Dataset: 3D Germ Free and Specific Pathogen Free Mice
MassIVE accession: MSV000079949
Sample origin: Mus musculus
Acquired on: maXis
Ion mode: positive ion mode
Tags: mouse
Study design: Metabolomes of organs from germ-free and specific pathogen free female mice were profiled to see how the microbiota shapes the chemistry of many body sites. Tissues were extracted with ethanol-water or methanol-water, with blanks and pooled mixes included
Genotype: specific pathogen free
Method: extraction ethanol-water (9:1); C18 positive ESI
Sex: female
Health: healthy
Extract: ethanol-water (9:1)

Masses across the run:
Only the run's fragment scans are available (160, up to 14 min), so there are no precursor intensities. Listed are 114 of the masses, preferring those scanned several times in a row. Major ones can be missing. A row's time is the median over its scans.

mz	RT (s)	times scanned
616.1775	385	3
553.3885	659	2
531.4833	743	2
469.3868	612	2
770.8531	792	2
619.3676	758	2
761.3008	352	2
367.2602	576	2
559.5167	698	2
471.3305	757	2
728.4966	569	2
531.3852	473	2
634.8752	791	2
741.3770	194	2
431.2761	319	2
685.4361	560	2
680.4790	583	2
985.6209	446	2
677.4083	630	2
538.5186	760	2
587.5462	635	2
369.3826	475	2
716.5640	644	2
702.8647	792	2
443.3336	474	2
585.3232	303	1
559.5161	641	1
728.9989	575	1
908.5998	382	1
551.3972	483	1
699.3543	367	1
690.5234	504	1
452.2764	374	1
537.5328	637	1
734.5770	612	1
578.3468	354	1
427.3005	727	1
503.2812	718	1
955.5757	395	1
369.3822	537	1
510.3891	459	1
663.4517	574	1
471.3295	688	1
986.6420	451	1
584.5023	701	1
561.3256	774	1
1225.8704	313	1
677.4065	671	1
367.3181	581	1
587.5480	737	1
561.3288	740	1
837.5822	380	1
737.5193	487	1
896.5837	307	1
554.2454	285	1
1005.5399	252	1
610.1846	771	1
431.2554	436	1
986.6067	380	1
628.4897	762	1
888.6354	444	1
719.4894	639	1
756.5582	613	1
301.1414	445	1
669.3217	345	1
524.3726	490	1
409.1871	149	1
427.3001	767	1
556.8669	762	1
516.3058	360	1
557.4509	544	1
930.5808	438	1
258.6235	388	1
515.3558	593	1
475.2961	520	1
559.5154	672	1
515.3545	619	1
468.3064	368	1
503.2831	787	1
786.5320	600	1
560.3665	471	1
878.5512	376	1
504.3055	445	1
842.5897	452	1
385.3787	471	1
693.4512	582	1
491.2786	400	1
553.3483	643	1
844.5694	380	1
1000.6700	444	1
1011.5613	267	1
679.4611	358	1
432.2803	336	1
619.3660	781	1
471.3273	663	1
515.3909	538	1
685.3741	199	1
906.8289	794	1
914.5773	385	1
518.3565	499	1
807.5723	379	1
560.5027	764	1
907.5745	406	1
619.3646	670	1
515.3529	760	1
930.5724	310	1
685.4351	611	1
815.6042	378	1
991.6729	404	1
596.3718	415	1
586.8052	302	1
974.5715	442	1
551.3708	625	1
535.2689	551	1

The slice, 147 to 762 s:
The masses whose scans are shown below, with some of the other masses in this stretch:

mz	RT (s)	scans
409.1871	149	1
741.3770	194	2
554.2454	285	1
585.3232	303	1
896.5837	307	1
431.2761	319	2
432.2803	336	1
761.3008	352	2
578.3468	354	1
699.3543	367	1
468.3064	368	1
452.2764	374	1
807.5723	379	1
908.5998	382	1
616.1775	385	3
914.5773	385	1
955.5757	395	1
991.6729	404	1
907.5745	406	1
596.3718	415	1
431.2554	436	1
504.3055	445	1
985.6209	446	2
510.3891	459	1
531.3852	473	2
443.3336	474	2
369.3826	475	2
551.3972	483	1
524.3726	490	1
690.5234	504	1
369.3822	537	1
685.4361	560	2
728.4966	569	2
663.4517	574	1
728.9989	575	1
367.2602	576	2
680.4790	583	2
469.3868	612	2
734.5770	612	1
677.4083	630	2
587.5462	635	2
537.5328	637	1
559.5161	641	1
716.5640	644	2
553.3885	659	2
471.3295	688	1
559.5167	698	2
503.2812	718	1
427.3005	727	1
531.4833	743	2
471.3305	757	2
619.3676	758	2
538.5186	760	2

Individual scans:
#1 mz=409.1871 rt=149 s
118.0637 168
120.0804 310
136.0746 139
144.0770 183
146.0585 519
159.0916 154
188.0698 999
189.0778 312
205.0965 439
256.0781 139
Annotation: Likely formula C22H24N4O4 ([M+H]+, ion C22H25N4O4+).
Fragment ions:
- 205.0965 = C11H13N2O2+
- 189.0778 = C9H9N4O+
- 188.0698 = C11H10NO2+
- 159.0916 = C10H11N2+
- 146.0585 = C7H6N4+•
- 144.0770 = C5H10N3O2+
- 136.0746 = C6H8N4+•
- 120.0804 = C8H10N+
Structure candidates for C22H24N4O4 [M+H]+, most likely first:
- NC(Cc1ccccc1)C(=O)NCC(=O)NC(Cc1c[nH]c2ccccc12)C(=O)O 0.15
- NCC(=O)NC(Cc1ccccc1)C(=O)NC(Cc1c[nH]c2ccccc12)C(=O)O 0.03
- none of these 0.82

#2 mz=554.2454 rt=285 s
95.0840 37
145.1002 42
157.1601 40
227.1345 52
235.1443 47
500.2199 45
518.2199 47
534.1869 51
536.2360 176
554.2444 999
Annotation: Precursor loses H2O to 536.2360.

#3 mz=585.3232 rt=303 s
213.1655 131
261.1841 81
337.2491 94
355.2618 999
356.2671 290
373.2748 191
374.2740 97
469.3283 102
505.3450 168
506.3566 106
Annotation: [M+H]+ of C30H48O11; a weak lead is Cholic acid glucuronide, CC(CCC(=O)O)C1CCC2C3C(O)CC4CC(OC5OC(C(=O)O)C(O)C(O)C5O)CCC4(C)C3CC(O)C12C or something close to it. Likely class: Steroids and steroid derivatives.
Fragment ions:
- 373.2748 = C24H37O3+
- 355.2618 = C24H35O2+
- 261.1841 = C17H25O2+
Structure candidates for C30H48O11 [M+H]+, most likely first:
- Cholic acid glucuronide, CC(CCC(=O)O)C1CCC2C3C(O)CC4CC(OC5OC(C(=O)O)C(O)C(O)C5O)CCC4(C)C3CC(O)C12C 0.14
- hyocholoyl-24-O-(beta-glucuronate), CC(CCC(=O)OC1OC(C(=O)O)C(O)C(O)C1O)C1CCC2C3C(O)C(O)C4CC(O)CCC4(C)C3CCC12C 0.04
- hyocholate 6-O-(beta-glucuronate), CC(CCC(=O)O)C1CCC2C3C(O)C(OC4OC(C(=O)O)C(O)C(O)C4O)C4CC(O)CCC4(C)C3CCC12C 0.03
- none of these 0.79

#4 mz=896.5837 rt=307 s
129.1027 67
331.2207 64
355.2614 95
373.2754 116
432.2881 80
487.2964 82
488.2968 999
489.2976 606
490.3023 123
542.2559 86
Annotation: Low-mass fragments fit 129.1027 C6H13N2O+.

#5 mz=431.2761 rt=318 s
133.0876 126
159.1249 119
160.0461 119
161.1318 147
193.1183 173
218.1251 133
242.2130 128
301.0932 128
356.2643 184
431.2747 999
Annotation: Tentative composition C24H40NaO5+. This scan alone may not settle the call.

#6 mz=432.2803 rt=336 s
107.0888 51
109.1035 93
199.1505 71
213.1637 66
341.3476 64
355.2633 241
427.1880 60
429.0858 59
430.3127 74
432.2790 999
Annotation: Unknown.

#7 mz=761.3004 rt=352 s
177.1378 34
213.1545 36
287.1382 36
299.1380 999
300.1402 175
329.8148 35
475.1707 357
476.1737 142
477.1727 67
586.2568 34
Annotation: [M+H]+ of C39H44N4O12; a weak lead is Bilirubin glucuronide, C=CC1=C(C)C(=Cc2[nH]c(Cc3[nH]c(C=C4NC(=O)C(C)=C4C=C)c(C)c3CCC(=O)O)c(CCC(=O)OC3OC(C(=O)O)C(O)C(O)C3O)c2C)NC1=O or something close to it. Likely class: Tetrapyrroles and derivatives.
Fragment ions:
- 475.1707 = C23H27N2O9+
- 299.1380 = C17H19N2O3+
Structure candidates for C39H44N4O12 [M+H]+, most likely first:
- Bilirubin glucuronide, C=CC1=C(C)C(=Cc2[nH]c(Cc3[nH]c(C=C4NC(=O)C(C)=C4C=C)c(C)c3CCC(=O)O)c(CCC(=O)OC3OC(C(=O)O)C(O)C(O)C3O)c2C)NC1=O 0.23
- mono(glucosyluronic acid)bilirubin, C=CC1=C(C)C(=Cc2[nH]c(Cc3[nH]c(C=C4NC(=O)C(C)=C4C=C)c(C)c3CCC(=O)OC3OC(C(=O)O)C(O)C(O)C3O)c(CCC(=O)O)c2C)NC1=O 0.21
- C=CC1=C(C)C(=Cc2[nH]c(Cc3[nH]c(C=C4NC(=O)C(C)=C4C=C)c(C)c3CCC(=O)O)c(CCC(=O)OC3C(O)C(O)OC(C(=O)O)C3O)c2C)NC1=O 0.03
- C=CC1=C(C)C(=Cc2[nH]c(Cc3[nH]c(C=C4NC(=O)C(C)=C4C=C)c(C)c3CCC(=O)O)c(CCC(=O)OC3C(O)OC(C(=O)O)C(O)C3O)c2C)NC1=O 0.03
- none of these 0.50

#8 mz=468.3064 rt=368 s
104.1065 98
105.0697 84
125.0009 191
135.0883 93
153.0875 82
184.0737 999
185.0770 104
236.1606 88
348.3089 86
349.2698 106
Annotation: [M+H]+ of LPC 14:0, C22H46NO7P (rule-based lipid annotation). The spectrum gives chain length, not branching or attachment site.
Fragment ions:
- 348.3089 = C19H42NO4+
- 184.0737 = C5H15NO4P+
- 105.0697 = C8H9+
- 104.1065 = C5H14NO+

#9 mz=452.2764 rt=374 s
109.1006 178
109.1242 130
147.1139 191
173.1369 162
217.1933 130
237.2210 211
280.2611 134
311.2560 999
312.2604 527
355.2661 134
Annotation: Tentative composition C21H43NO7P+.

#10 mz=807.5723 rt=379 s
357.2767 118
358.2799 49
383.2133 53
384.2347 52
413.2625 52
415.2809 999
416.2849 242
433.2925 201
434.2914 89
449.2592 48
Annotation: The ion is C48H80NaO8+. Likely class: Steroids and steroid derivatives.
Fragment ions:
- 415.2809 = C24H40NaO4+

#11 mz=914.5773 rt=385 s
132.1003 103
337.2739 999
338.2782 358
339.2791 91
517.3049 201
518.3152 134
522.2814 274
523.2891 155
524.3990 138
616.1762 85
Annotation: Unknown.

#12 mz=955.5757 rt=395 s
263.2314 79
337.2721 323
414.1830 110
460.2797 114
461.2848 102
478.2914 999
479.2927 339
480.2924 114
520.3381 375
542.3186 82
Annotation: Tentative composition C46H89N2O14P2+. This scan alone may not settle the call.
Fragment ions:
- 478.2914 = C23H45NO7P+
- 337.2721 = C21H37O3+
- 263.2314 = C13H31N2O3+

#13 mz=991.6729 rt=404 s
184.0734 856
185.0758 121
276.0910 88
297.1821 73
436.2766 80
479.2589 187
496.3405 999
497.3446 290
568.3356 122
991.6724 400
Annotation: The ion is C48H101N2O14P2+. This scan alone may not settle the call.
Fragment ions:
- 991.6724 = precursor
- 184.0734 = C5H15NO4P+

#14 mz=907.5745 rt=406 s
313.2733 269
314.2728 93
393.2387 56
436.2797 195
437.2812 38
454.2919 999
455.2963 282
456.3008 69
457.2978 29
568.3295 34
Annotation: The ion is C42H89N2O14P2+. Likely class: Glycerophospholipids.
Fragment ions:
- 454.2919 = C21H45NO7P+
- 436.2797 = C21H43NO6P+
- 313.2733 = C19H37O3+

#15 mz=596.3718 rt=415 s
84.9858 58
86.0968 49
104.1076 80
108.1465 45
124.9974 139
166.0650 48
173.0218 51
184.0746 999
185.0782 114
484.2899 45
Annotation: Lipid: LPC 24:6 (C32H54NO7P, [M+H]+).
Fragment ions:
- 173.0218 = C3H10O6P+
- 166.0650 = C12H8N+
- 104.1076 = C5H14NO+
- 86.0968 = C5H12N+

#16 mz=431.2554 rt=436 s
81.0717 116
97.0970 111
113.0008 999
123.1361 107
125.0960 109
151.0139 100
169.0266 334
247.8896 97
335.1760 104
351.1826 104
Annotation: Tentative composition C24H40KO4+.
Fragment ions:
- 335.1760 = C21H28KO+
- 169.0266 = C6H10KO3+
- 125.0960 = C8H13O+
- 113.0008 = C3H6KO2+

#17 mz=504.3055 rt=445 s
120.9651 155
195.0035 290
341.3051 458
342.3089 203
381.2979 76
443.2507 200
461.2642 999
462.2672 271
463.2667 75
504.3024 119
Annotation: Level 3: C23H48NO7P | [M+Na]+ | LPE 18:0 or isomer. (lysophosphatidylethanolamine).
Fragment ions:
- 504.3024 = precursor
- 461.2642 = C21H43NaO7P+
- 443.2507 = C21H41NaO6P+
- 381.2979 = C21H42NaO4+
- 341.3051 = C21H41O3+
- 195.0035 = C3H9NaO6P+

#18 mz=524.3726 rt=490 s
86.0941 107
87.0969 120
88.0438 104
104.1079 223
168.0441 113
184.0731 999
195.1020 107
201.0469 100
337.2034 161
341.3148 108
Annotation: Level 3: LPC 18:0 | C26H54NO7P | [M+H]+.
Fragment ions:
- 195.1020 = C11H15O3+
- 184.0731 = C5H15NO4P+
- 104.1079 = C5H14NO+

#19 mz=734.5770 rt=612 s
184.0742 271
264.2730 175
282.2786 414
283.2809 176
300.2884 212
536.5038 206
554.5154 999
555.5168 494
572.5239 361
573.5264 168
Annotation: Likely formula C40H79NO10 ([M+H]+, ion C40H80NO10+). Likely class: Sphingolipids.
Fragment ions:
- 572.5239 = C34H70NO5+
- 554.5154 = C34H68NO4+
- 536.5038 = C34H66NO3+
- 300.2884 = C18H38NO2+
- 282.2786 = C18H36NO+

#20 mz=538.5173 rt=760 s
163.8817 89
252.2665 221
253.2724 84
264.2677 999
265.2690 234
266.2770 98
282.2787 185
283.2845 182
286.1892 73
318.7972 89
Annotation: Level 3: Cer 18:1;O2/16:0 | C34H67NO3 | [M+H]+.
Fragment ions:
- 282.2787 = C18H36NO+
- 264.2677 = C18H34N+

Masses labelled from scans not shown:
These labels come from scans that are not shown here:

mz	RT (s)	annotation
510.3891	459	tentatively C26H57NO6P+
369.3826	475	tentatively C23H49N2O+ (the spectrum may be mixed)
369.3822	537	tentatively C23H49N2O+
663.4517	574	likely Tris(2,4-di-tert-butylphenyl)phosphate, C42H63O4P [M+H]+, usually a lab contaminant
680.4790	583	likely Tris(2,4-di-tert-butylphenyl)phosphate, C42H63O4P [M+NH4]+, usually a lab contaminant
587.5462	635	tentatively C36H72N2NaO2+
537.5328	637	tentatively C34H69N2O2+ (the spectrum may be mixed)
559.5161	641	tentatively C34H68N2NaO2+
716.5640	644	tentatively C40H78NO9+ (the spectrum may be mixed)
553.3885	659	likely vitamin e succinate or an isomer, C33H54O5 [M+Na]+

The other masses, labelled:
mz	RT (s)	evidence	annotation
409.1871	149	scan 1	probably C22H24N4O4 [M+H]+
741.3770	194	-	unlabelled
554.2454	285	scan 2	unlabelled
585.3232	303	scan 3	tentatively Cholic acid glucuronide or an isomer, C30H48O11 [M+H]+
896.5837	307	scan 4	unlabelled
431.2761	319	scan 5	tentatively C24H40NaO5+
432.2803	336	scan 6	unlabelled
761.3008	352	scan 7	tentatively Bilirubin glucuronide or an isomer, C39H44N4O12 [M+H]+
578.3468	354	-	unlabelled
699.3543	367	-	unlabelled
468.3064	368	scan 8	LPC 14:0, C22H46NO7P [M+H]+
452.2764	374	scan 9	tentatively C21H43NO7P+
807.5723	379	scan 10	C48H80NaO8+
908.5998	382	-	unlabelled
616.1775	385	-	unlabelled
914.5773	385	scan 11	unlabelled
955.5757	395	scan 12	tentatively C46H89N2O14P2+
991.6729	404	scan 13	probably C48H101N2O14P2+
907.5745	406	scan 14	C42H89N2O14P2+
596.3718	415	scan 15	LPC 24:6, C32H54NO7P [M+H]+
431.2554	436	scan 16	tentatively C24H40KO4+
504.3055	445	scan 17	tentatively LPE 18:0 or an isomer, C23H48NO7P [M+Na]+
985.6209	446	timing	probably [2M+Na]+ of the molecule that gives 504.3055 (tentatively LPE 18:0 or an isomer)
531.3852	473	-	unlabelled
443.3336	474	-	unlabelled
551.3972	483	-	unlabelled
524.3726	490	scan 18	LPC 18:0, C26H54NO7P [M+H]+
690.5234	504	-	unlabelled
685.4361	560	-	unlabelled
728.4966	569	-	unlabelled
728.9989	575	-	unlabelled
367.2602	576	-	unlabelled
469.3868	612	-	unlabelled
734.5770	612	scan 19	probably C40H79NO10 [M+H]+
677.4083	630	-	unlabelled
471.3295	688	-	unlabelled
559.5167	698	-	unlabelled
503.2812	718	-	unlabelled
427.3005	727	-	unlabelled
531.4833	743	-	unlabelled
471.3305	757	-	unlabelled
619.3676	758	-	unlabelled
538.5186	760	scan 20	Cer 18:1;O2/16:0, C34H67NO3 [M+H]+

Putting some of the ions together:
- At 445 s, 2 masses probably come from one molecule, tentatively LPE 18:0 or an isomer (C23H48NO7P): 504.3055 [M+Na]+ and 985.6209 [2M+Na]+.